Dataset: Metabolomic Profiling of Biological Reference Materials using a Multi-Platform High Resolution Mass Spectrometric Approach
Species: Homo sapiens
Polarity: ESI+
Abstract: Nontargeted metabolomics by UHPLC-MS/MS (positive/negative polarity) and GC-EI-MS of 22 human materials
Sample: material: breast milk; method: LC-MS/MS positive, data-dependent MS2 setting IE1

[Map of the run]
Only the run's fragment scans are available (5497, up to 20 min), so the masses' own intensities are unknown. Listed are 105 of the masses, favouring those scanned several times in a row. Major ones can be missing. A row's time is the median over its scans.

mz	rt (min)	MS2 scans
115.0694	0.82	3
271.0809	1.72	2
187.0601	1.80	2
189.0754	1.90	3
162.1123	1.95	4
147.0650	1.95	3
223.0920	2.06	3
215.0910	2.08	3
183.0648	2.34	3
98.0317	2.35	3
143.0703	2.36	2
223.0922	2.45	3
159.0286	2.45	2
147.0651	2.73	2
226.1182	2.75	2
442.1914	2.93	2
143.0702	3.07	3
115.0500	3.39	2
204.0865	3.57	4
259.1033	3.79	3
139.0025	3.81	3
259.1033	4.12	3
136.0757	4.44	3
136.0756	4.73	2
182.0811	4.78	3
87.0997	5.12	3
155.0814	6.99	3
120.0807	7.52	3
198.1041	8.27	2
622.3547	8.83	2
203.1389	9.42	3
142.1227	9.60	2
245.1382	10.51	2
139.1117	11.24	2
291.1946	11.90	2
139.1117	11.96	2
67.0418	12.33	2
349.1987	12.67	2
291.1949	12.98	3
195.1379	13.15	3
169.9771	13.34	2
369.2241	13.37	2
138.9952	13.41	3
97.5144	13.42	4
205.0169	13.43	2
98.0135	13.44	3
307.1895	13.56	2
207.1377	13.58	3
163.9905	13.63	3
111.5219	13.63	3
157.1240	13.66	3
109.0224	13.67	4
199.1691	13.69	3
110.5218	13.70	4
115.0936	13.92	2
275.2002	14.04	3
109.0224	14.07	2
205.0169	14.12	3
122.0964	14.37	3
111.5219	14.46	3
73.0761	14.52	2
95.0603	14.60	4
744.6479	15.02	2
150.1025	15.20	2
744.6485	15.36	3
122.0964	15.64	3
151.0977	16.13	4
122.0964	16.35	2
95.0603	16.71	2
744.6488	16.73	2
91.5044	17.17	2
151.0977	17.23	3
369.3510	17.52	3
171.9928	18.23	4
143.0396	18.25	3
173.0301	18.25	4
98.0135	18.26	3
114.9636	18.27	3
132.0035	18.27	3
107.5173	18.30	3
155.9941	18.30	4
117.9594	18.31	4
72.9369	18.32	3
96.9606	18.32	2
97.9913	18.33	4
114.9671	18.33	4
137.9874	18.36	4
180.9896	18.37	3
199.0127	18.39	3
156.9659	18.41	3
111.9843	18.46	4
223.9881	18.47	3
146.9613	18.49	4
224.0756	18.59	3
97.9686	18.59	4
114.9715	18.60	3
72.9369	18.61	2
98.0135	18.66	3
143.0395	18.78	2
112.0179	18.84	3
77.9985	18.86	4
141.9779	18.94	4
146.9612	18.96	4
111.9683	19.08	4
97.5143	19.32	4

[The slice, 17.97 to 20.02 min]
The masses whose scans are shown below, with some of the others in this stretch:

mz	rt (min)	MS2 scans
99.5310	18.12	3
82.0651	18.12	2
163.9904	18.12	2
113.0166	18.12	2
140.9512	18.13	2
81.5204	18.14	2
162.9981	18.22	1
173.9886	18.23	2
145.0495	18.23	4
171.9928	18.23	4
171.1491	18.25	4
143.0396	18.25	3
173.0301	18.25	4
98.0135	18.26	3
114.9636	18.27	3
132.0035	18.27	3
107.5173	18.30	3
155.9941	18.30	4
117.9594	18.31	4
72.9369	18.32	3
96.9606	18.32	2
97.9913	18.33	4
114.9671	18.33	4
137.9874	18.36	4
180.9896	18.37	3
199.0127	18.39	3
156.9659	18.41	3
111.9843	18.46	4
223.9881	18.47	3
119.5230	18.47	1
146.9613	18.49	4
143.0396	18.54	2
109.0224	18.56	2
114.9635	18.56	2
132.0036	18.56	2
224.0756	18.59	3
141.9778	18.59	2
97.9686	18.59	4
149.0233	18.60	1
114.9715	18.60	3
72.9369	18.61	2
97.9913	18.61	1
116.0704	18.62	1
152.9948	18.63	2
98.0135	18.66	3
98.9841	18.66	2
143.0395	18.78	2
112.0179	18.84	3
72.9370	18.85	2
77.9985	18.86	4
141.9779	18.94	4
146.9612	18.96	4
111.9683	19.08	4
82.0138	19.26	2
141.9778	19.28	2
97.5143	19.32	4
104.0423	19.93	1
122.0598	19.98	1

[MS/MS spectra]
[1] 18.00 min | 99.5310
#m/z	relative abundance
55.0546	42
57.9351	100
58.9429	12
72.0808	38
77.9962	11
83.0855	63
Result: Unknown.

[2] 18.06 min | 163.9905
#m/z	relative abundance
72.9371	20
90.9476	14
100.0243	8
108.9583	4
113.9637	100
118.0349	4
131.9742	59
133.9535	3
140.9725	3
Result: Likely inorganic or metal-containing ion. Estimated probability 0.80.

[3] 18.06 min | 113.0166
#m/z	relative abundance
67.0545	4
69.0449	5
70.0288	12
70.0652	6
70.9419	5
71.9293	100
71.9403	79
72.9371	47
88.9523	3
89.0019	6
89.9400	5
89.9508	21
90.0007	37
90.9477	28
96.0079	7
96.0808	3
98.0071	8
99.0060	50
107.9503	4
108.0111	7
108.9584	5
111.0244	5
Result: No annotation.

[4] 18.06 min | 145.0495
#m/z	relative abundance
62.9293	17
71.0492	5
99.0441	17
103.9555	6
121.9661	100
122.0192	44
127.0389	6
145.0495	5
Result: Composition C6H9O4+; not identified further. Much of the strong signal is not assigned to this ion.

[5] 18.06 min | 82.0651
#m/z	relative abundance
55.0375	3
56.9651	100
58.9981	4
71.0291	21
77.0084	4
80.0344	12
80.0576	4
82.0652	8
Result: Ion formula probably C5H8N+. The call may need more than this one scan. Much of the strong signal is not assigned to this ion.

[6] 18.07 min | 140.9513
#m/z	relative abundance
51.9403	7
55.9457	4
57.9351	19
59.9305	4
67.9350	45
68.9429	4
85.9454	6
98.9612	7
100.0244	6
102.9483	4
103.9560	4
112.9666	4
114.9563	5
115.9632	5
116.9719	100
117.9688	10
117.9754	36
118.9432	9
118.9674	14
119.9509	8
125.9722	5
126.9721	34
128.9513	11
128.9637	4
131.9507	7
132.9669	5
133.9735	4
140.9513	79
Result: Likely inorganic or metal-containing ion. Estimated probability 0.80.

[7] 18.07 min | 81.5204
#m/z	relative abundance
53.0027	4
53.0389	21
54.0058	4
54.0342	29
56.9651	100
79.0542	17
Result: Unassigned.

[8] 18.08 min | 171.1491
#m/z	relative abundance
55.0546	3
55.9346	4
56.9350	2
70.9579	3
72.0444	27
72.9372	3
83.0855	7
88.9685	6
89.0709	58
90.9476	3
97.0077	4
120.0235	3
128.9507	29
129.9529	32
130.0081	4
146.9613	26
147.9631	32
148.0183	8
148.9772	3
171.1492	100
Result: [M+H]+ of C9H18N2O; a weak lead is 3-Cyclohexyl-1,1-dimethylurea, CN(C)C(=O)NC1CCCCC1 or something close to it.

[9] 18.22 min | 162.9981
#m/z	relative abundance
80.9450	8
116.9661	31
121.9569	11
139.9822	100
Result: Likely inorganic or metal-containing ion. Estimated probability 0.80.

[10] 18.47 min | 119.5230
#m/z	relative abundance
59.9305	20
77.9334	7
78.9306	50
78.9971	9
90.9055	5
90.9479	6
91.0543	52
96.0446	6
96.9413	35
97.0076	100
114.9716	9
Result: No annotation.

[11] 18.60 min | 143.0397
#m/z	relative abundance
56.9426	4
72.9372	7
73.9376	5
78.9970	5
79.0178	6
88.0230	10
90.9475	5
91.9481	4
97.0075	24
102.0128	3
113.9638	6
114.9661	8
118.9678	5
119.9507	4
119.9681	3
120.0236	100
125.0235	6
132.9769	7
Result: Not annotated.

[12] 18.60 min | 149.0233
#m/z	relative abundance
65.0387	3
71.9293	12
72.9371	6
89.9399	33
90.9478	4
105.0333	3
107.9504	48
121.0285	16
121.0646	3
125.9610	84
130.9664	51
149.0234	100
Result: Likely inorganic or metal-containing ion. Estimated probability 0.80.

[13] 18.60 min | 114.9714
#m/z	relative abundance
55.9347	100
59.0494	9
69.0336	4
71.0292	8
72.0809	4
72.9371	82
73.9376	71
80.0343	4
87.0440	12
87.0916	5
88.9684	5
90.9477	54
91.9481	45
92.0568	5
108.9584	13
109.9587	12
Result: Likely inorganic or metal-containing ion. Estimated probability 0.80.

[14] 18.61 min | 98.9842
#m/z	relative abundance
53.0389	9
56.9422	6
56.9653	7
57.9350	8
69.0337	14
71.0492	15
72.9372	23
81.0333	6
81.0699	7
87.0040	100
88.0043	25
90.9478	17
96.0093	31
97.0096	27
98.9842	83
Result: Ion formula probably H4O4P+. May be an in-source fragment. Much of the strong signal is not assigned to this ion.

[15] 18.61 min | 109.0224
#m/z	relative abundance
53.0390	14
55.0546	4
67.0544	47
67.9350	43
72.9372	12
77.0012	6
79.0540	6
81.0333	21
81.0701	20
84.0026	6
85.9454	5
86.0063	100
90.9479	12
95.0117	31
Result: No annotation.

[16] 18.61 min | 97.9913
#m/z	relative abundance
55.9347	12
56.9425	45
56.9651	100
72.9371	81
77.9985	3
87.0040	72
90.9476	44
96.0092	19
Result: Likely inorganic or metal-containing ion. Estimated probability 0.80.

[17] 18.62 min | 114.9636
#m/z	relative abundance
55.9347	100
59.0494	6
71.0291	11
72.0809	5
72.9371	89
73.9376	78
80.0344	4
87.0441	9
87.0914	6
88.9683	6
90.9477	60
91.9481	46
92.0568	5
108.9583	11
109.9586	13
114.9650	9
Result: Likely inorganic or metal-containing ion. Estimated probability 0.80.

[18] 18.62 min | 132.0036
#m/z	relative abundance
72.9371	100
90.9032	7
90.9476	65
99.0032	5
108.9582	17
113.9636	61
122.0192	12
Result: Likely inorganic or metal-containing ion. This scan alone may not settle the call. Estimated probability 0.78.

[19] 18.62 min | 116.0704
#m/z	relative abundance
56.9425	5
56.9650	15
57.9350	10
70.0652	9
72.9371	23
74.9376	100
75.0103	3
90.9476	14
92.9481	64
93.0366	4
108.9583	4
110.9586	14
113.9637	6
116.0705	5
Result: Composition C5H10NO2+; not identified further. Much of the strong signal is not assigned to this ion.

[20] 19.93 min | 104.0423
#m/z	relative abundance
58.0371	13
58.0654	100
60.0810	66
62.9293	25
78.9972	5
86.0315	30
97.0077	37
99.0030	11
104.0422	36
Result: Ion formula probably C4H7O3+. The selected precursor is its M+1 isotope peak.

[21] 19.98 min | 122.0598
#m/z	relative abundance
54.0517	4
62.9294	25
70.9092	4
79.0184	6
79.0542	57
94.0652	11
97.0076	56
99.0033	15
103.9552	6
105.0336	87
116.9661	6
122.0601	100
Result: [M+H]+ of C7H7NO; a weak lead is Benzamide, NC(=O)c1ccccc1 or something close to it. Estimated probability 0.66. Likely class: Benzene and substituted derivatives.
Ranked candidates for C7H7NO [M+H]+:
  Benzamide, NC(=O)c1ccccc1: 33%
  4-azatricyclo[3.3.0.02,8]oct-6-en-3-one, O=C1NC2C=CC3C1C23: 17%
  2-azabicyclo[2.2.2]octa-5,7-dien-3-one, O=C1NC2C=CC1C=C2: 7%
  5-isocyanatocyclohexa-1,3-diene, O=C=NC1C=CC=CC1: 3%
  other: 40%

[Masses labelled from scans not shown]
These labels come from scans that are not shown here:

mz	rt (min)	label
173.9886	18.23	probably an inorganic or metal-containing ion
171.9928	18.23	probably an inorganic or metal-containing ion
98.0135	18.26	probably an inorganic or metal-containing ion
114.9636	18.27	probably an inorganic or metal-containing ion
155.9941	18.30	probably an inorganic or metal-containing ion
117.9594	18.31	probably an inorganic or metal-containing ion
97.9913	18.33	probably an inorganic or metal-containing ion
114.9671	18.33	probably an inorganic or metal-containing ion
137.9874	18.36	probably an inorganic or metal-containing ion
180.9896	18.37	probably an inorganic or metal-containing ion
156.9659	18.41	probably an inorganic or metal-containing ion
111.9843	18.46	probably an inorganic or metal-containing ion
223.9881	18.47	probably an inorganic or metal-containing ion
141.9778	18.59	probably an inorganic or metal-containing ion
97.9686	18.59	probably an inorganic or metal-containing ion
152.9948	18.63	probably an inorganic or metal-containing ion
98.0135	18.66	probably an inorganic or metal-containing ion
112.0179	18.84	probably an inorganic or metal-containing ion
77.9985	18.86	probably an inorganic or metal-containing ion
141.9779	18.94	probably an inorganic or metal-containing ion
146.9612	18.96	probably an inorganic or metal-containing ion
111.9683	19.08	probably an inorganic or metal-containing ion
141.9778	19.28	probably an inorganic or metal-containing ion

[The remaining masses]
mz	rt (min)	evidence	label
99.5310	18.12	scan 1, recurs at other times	unlabelled (perhaps background, or a peak's tail)
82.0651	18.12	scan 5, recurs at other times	tentatively C5H8N+ (the spectrum may be mixed) (perhaps background, or a peak's tail)
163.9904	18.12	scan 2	probably an inorganic or metal-containing ion
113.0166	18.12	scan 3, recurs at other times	unlabelled (perhaps background, or a peak's tail)
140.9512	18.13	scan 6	probably an inorganic or metal-containing ion
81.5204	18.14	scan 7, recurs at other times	unlabelled (perhaps background, or a peak's tail)
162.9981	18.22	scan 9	probably an inorganic or metal-containing ion
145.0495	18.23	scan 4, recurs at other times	probably C6H9O4+ (the spectrum may be mixed) (perhaps background, or a peak's tail)
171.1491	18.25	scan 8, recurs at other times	tentatively 3-Cyclohexyl-1,1-dimethylurea or an isomer, C9H18N2O [M+H]+ (perhaps background, or a peak's tail)
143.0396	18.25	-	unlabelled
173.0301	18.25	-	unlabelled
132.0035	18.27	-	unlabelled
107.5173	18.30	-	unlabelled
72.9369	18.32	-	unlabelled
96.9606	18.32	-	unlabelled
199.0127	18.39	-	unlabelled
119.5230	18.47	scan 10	unlabelled
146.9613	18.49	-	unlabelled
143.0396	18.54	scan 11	unlabelled
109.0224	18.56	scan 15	unlabelled
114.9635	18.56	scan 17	probably an inorganic or metal-containing ion
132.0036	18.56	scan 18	probably an inorganic or metal-containing ion
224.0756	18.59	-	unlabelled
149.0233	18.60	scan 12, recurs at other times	probably an inorganic or metal-containing ion (perhaps background, or a peak's tail)
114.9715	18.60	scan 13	probably an inorganic or metal-containing ion
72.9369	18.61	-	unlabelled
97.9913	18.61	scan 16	probably an inorganic or metal-containing ion
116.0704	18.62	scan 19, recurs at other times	probably C5H10NO2+ (the spectrum may be mixed) (perhaps background, or a peak's tail)
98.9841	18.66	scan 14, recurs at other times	tentatively H4O4P+ (the spectrum may be mixed) (perhaps background, or a peak's tail)
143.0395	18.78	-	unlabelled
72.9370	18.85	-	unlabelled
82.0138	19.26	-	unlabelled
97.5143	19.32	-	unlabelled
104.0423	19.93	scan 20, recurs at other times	perhaps an isotope peak of C4H7O3+ (perhaps background, or a peak's tail)
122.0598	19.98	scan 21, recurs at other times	tentatively Benzamide or an isomer, C7H7NO [M+H]+ (perhaps background, or a peak's tail)